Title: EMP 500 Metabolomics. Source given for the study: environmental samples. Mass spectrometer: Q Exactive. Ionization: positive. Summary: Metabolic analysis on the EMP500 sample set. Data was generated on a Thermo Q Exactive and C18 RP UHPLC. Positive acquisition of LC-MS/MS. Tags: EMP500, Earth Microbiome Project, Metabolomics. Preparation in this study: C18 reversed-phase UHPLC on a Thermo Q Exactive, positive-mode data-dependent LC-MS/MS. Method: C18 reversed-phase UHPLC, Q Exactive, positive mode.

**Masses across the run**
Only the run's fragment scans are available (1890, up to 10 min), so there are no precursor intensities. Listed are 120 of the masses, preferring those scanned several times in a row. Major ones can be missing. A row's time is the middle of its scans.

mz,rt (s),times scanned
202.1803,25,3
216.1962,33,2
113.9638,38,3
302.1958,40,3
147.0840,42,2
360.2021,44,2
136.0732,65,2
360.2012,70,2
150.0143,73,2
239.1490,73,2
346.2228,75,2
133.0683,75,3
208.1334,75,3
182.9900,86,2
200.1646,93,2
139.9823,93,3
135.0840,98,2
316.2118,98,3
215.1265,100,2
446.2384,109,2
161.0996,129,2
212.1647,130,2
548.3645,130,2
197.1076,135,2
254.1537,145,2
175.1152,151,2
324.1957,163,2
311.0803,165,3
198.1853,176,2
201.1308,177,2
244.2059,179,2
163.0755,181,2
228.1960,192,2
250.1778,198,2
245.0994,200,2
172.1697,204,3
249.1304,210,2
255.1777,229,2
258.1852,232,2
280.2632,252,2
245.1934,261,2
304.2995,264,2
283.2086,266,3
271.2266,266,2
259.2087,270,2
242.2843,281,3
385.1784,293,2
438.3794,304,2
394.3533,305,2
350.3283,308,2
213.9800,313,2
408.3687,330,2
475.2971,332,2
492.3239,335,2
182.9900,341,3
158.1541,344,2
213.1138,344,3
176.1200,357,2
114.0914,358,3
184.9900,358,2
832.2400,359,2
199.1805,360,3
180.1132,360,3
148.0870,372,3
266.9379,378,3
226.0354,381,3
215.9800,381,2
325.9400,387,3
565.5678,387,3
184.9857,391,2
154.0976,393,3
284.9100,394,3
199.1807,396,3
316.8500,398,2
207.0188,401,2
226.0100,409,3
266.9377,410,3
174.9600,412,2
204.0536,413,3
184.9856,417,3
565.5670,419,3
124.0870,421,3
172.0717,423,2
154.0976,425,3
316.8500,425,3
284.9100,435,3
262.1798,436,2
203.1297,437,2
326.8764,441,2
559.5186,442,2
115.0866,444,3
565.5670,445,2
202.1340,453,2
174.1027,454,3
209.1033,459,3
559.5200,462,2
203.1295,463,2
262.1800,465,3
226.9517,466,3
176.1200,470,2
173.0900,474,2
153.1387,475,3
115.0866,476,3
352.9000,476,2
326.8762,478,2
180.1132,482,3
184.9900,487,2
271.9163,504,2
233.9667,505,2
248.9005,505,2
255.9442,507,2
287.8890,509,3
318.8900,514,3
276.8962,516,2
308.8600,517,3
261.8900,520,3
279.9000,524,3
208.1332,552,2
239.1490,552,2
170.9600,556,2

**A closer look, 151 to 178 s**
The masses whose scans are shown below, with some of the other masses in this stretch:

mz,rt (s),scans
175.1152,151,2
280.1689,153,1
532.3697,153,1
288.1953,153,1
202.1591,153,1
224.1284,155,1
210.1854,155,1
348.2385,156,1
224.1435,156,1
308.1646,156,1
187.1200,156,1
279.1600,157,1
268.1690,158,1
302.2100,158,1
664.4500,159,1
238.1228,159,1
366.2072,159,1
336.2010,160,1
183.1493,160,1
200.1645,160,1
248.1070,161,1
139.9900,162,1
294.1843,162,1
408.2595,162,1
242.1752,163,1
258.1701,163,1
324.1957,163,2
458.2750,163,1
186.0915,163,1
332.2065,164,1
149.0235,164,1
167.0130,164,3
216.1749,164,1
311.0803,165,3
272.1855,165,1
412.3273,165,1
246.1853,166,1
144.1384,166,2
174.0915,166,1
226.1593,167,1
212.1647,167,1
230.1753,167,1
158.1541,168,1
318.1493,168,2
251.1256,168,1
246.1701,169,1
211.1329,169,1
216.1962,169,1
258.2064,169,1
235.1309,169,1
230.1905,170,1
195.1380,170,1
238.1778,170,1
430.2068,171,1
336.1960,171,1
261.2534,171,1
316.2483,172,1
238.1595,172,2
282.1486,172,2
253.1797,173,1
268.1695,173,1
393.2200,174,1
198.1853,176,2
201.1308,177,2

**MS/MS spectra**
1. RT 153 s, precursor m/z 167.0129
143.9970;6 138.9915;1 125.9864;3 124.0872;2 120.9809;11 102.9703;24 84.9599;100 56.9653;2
Reads as calcium adduct ion (CaC5H7N2O2+). (p = 0.89)

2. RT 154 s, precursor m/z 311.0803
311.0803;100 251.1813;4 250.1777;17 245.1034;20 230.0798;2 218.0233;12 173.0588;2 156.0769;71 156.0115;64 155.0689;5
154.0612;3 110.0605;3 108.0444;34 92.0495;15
[M+H]+ of Sulfadimethoxine (C12H14N4O4S); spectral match. COc1cc(NS(=O)(=O)c2ccc(N)cc2)nc(OC)n1 The isomer Sulfadoxine (COc1ncnc(NS(=O)(=O)c2ccc(N)cc2)c1OC) fits about as well. Class: Benzene and substituted derivatives.
Fragment ions:
- m/z 311.0803 precursor
- m/z 245.1034 C12H13N4O2+ (H2O2S lost)
- m/z 218.0233 C6H8N3O4S+ (C6H7N lost)
- m/z 156.0769 C6H10N3O2+ (C6H5NO2S lost)
- m/z 156.0115 C6H6NO2S+ (C6H9N3O2 lost)
- m/z 154.0612 C6H8N3O2+ (C6H7NO2S lost)
- m/z 110.0605 C6H8NO+
- m/z 108.0444 C6H6NO+
- m/z 92.0495 C6H6N+

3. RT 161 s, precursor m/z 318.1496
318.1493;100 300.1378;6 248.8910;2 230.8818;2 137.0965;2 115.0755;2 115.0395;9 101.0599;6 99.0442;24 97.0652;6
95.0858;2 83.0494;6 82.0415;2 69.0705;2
Formula candidates: C18H21FNO3+, score 0.50; C13H24N3O4S+, score 0.21. If right, neutral C18H20FNO3, [M+H]+. If C18H21FNO3+: fragment formulas: 115.0755 C6H11O2+, 115.0395 C5H7O3+, 101.0599 C5H9O2+, 99.0442 C5H7O2+, 97.0652 C6H9O+, 95.0858 C7H11+, 83.0494 C5H7O+, 69.0705 C5H9+. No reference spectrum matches.

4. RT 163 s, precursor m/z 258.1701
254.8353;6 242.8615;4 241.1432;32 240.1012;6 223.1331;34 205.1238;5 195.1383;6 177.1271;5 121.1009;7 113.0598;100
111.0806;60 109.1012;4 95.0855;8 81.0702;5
Composition C13H24NO4+; not identified further. (p = 1.00). Class: Lactones.
Fragment ions:
- m/z 241.1432 C13H21O4+ (NH3 lost)
- m/z 223.1331 C13H19O3+ (H2O + NH3 lost)
- m/z 205.1238 C13H17O2+ (2 H2O + NH3 lost)
- m/z 195.1383 C12H19O2+ (CH5NO2 lost)
- m/z 177.1271 C12H17O+
- m/z 121.1009 C9H13+ (C4H11NO4 lost)
- m/z 113.0598 C6H9O2+ (C7H15NO2 lost)
- m/z 111.0806 C7H11O+ (C6H13NO3 lost)
- m/z 95.0855 C7H11+ (C6H13NO4 lost)
- m/z 81.0702 C6H9+ (C7H15NO4 lost)

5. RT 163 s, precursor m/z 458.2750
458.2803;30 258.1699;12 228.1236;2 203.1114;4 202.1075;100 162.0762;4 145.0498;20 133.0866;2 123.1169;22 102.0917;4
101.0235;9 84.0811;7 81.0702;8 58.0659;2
Formula candidates: C23H40NO8+, score 0.56. If C23H40NO8+: fragment formulas: 258.1699 C13H24NO4+, 202.1075 C9H16NO4+, 162.0762 C6H12NO4+, 145.0498 C6H9O4+, 123.1169 C9H15+, 101.0235 C4H5O3+, 81.0702 C6H9+. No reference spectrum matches.

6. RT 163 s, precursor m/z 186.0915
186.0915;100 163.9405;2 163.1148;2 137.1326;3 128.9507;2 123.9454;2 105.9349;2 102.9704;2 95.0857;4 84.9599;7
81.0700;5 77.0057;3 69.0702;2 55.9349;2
Best ion formula, uncertain: C12H12NO+. Possibly formed in the source.

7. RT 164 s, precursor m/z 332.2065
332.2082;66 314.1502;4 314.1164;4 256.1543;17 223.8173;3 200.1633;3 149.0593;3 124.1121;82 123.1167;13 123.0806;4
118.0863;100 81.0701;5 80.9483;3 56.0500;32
Likely formula C16H29NO6 ([M+H]+, ion C16H30NO6+). (p = 0.83).
Fragment ions:
- m/z 332.2082 precursor
- m/z 256.1543 C13H22NO4+ (C3H8O2 lost)
- m/z 124.1121 C8H14N+
- m/z 123.1167 C9H15+
- m/z 118.0863 C5H12NO2+
- m/z 81.0701 C6H9+
- m/z 56.0500 C3H6N+

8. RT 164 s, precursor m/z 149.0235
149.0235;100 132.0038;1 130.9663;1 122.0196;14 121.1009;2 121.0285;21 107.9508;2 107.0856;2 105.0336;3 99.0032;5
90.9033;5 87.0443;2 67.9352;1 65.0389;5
Composition C8H5O3+; not identified further. This scan alone may not settle the call. (p = 0.97).
Fragment ions:
- m/z 149.0235 precursor
- m/z 121.0285 C7H5O2+ (CO lost)
- m/z 105.0336 C7H5O+ (CO2 lost)
- m/z 65.0389 C5H5+ (C3O3 lost)

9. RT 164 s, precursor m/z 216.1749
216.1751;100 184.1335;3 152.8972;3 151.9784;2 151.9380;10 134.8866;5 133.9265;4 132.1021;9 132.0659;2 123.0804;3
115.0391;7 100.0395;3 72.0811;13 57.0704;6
Best ion formula, uncertain: C15H22N+.

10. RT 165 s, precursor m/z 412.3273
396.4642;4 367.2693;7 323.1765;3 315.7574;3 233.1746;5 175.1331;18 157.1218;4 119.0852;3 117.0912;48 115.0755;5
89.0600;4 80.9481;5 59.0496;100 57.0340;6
Likely formula C20H42O7 ([M+NH4]+, ion C20H46NO7+). (p = 0.97). Class: Organooxygen compounds.
Fragment ions:
- m/z 367.2693 C18H39O7+ (C2H7N lost)
- m/z 175.1331 C9H19O3+
- m/z 157.1218 C9H17O2+
- m/z 117.0912 C6H13O2+
- m/z 115.0755 C6H11O2+
- m/z 89.0600 C4H9O2+
- m/z 59.0496 C3H7O+
- m/z 57.0340 C3H5O+
Possible structures for C20H42O7 [M+NH4]+ (probability):
- 0.24 CCOC(C)COC(C)COC(C)COC(C)COC(C)COC(C)CO
- 0.20 CCOCC(C)OCC(C)OCC(C)OCC(C)OCC(C)OCC(C)O
- 0.56 none of these

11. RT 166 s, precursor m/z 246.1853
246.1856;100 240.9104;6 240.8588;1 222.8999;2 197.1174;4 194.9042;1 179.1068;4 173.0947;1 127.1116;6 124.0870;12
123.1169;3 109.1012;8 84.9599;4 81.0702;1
Best ion formula, uncertain: C16H24NO+.

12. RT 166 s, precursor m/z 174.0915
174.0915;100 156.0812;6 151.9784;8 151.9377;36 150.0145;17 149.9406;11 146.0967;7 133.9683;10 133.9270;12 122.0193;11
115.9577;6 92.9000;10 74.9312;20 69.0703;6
Precursor loses H2O to 156.0812, CO to 146.0967. Fragments with one fitting formula: 156.0812 C11H10N+, 146.0967 C10H12N+. Formula: undetermined. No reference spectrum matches.

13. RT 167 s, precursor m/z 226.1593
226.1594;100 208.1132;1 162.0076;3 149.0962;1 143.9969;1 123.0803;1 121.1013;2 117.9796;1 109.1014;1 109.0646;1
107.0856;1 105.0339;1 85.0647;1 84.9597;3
Fragments with one fitting formula: 121.1013 C9H13+, 107.0856 C8H11+. Formula: undetermined. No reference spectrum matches.

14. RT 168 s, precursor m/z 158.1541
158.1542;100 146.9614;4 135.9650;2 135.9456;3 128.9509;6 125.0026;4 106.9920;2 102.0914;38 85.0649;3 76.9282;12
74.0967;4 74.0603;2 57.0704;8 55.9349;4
Likely formula C9H19NO ([M+H]+, ion C9H20NO+). (p = 0.85).
Fragment ions:
- m/z 158.1542 precursor
- m/z 102.0914 C5H12NO+ (C4H8 lost)
- m/z 85.0649 C5H9O+ (C4H11N lost)
- m/z 74.0967 C4H12N+ (C5H8O lost)
- m/z 74.0603 C3H8NO+ (C6H12 lost)
- m/z 57.0704 C4H9+ (C5H11NO lost)
Possible structures for C9H19NO [M+H]+ (probability):
- 0.06 3-methyl-N-(2-methylpropyl)butanamide, CC(C)CNC(=O)CC(C)C
- 0.06 N-(2-methylpropyl)pentanamide, CCCCC(=O)NCC(C)C
- 0.05 N,N-dibutylformamide, CCCCN(C=O)CCCC
- 0.83 none of these

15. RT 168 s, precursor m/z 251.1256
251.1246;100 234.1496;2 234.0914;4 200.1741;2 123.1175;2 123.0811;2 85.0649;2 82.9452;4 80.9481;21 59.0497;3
Best ion formula, uncertain: C12H20NaO4+. This scan alone may not settle the call.

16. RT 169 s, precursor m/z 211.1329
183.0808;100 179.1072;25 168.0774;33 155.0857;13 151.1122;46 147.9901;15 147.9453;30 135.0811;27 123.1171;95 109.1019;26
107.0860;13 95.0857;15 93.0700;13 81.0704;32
Composition C12H19O3+; not identified further. (p = 0.99).
Fragment ions:
- m/z 179.1072 C11H15O2+ (CH4O lost)
- m/z 168.0774 C9H12O3+•
- m/z 151.1122 C10H15O+ (C2H4O2 lost)
- m/z 135.0811 C9H11O+ (C3H8O2 lost)
- m/z 123.1171 C9H15+ (C3H4O3 lost)
- m/z 109.1019 C8H13+ (C4H6O3 lost)
- m/z 107.0860 C8H11+ (C4H8O3 lost)
- m/z 95.0857 C7H11+ (C5H8O3 lost)
- m/z 93.0700 C7H9+ (C5H10O3 lost)
- m/z 81.0704 C6H9+ (C6H10O3 lost)
Possible structures for C12H18O3 [M+H]+ (probability):
- 0.20 COC(=O)CC1(C)C2CCC1(C)C(=O)C2
- 0.06 COC(=O)CC12CCC(CC1=O)C2(C)C
- 0.04 (2,4-dimethyl-3-oxo-2-bicyclo[2.2.2]octanyl) acetate, CC(=O)OC1(C)C(=O)C2(C)CCC1CC2
- 0.70 none of these

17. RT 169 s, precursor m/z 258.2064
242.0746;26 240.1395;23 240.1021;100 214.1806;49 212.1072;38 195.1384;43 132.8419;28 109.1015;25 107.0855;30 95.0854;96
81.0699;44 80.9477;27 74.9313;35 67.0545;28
Composition C14H28NO3+; not identified further. (p = 0.95).
Fragment ions:
- m/z 214.1806 C12H24NO2+ (C2H4O lost)
- m/z 195.1384 C12H19O2+
- m/z 109.1015 C8H13+ (C6H15NO3 lost)
- m/z 107.0855 C8H11+
- m/z 95.0854 C7H11+ (C7H17NO3 lost)
- m/z 81.0699 C6H9+ (C8H19NO3 lost)
- m/z 67.0545 C5H7+ (C9H21NO3 lost)
Possible structures for C14H27NO3 [M+H]+ (probability):
- 0.22 N-Lauroylglycine, CCCCCCCCCCCC(=O)NCC(=O)O
- 0.78 none of these

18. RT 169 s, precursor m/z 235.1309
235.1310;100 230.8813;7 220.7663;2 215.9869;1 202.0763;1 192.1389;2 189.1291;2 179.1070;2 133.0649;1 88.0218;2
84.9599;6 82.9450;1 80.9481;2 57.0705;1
Composition C12H20NaO3+; not identified further. This ion alone may not settle the call.

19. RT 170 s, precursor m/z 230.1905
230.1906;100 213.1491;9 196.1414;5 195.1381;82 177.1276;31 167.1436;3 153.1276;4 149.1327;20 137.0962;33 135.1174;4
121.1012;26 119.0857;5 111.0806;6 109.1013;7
Best ion formula, uncertain: C16H24N+. This ion alone may not settle the call.

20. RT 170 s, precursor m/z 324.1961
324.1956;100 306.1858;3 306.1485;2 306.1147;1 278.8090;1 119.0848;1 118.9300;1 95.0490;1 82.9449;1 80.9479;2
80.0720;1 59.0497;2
Best ion formula, uncertain: C21H26NO2+.

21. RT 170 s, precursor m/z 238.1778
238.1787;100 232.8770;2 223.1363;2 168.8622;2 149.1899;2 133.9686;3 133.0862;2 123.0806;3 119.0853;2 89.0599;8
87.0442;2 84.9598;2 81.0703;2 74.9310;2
Composition C12H25NNaO2+; not identified further. This ion alone may not settle the call. (p = 0.96).
Fragment ions:
- m/z 238.1787 precursor
- m/z 123.0806 C8H11O+
- m/z 119.0853 C9H11+
- m/z 87.0442 C4H7O2+ (C8H18NNa lost)
- m/z 81.0703 C6H9+

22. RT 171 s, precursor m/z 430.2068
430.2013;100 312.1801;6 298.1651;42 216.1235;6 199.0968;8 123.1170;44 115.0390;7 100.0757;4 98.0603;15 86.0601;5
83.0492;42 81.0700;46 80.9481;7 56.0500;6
Precursor loses C5H8O4 to 298.1651. Fragments with one fitting formula: 123.1170 C9H15+, 115.0390 C5H7O3+, 86.0601 C4H8NO+, 81.0700 C6H9+, 56.0500 C3H6N+. Formula candidates: C20H32NO9+, score 0.49. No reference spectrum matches.

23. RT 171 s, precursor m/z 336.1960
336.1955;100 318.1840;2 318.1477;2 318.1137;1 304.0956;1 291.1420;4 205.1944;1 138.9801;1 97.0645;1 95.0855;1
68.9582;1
Likely formula C22H25NO2 ([M+H]+, ion C22H26NO2+).

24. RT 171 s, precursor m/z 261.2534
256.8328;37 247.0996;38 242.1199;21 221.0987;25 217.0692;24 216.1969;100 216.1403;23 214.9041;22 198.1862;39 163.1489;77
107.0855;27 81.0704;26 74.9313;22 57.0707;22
Precursor loses C2H7N to 216.1969. Fragments with one fitting formula: 57.0707 C4H9+. Formula candidates: C14H33N2O2+, score 0.13. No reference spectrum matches.

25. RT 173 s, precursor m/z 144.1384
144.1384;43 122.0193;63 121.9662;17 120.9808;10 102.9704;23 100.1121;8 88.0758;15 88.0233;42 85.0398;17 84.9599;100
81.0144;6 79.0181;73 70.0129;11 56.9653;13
Likely formula C8H17NO ([M+H]+, ion C8H18NO+). Some main peaks are unassigned, so the spectrum may be mixed.

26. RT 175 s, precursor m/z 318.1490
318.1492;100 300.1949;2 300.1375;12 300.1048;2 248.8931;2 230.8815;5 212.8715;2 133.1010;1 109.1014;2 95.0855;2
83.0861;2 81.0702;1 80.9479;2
Precursor loses H2O to 300.1375. Fragments with one fitting formula: 133.1010 C10H13+, 109.1014 C8H13+, 95.0855 C7H11+, 83.0861 C6H11+, 81.0702 C6H9+. Formula: undetermined. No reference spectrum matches.

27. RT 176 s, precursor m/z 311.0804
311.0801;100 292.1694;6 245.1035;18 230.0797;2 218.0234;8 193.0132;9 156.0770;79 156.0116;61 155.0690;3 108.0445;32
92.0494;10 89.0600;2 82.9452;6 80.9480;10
Neutral formula C12H14N4O4S ([M+H]+); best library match Sulfadimethoxine, SMILES COc1cc(NS(=O)(=O)c2ccc(N)cc2)nc(OC)n1. (Benzenoids > Benzene and substituted derivatives).
Fragment ions:
- m/z 311.0801 precursor
- m/z 245.1035 C12H13N4O2+ (H2O2S lost)
- m/z 218.0234 C6H8N3O4S+ from *S(=O)(=O)Nc1cc(OC)nc(OC)n1
- m/z 156.0770 C6H10N3O2+ from *Nc1cc(OC)nc(OC)n1
- m/z 156.0116 C6H6NO2S+ from *S(=O)(=O)c1ccc(N)cc1
- m/z 108.0445 C6H6NO+
- m/z 92.0494 C6H6N+ from *c1ccc(N)cc1

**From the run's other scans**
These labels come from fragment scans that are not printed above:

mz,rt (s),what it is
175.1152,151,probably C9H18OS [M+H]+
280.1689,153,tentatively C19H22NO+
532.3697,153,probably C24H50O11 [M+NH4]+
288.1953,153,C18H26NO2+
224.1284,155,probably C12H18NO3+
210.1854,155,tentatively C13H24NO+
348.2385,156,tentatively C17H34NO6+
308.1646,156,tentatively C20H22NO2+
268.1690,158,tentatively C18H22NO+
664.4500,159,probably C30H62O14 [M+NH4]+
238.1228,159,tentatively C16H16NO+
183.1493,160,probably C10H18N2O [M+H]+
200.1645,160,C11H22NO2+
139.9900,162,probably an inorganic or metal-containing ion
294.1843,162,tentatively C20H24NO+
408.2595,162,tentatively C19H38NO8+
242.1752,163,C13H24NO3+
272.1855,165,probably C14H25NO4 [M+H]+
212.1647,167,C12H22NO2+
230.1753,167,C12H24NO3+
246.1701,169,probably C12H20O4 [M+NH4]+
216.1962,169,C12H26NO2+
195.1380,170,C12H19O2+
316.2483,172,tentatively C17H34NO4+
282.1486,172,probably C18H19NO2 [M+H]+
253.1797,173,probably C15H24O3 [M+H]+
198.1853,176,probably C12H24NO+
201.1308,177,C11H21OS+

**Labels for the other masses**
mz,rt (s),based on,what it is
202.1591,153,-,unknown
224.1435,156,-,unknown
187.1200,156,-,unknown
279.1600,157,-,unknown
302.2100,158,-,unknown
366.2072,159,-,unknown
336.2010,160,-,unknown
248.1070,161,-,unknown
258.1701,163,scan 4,C13H24NO4+
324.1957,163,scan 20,tentatively C21H26NO2+
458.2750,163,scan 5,unknown
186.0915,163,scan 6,tentatively C12H12NO+
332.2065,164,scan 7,probably C16H29NO6 [M+H]+
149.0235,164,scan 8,probably C8H5O3+
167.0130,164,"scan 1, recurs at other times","probably a calcium adduct ion (perhaps background, or a peak's tail)"
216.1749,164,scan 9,tentatively C15H22N+
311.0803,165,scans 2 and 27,"putatively Sulfadimethoxine or an isomer, C12H14N4O4S [M+H]+, often an added standard"
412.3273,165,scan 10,probably C20H42O7 [M+NH4]+
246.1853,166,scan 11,tentatively C16H24NO+
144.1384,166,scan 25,probably C8H17NO [M+H]+ (the spectrum may be mixed)
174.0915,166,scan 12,unknown
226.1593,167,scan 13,unknown
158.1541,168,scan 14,probably C9H19NO [M+H]+
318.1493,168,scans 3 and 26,unknown
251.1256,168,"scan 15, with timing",probably [M+Na]+ of the molecule that gives 246.1701 (C12H20O4)
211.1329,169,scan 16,C12H19O3+
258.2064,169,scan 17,C14H28NO3+
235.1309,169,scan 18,probably C12H20NaO3+
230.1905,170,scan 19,tentatively C16H24N+
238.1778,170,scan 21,probably C12H25NNaO2+
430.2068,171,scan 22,unknown
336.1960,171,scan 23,probably C22H25NO2 [M+H]+
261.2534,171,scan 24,unknown
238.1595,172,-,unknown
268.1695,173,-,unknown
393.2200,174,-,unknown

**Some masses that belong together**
- At 169 s, 2 masses probably come from one molecule, C12H20O4: 246.1701 [M+NH4]+ and 251.1256 [M+Na]+.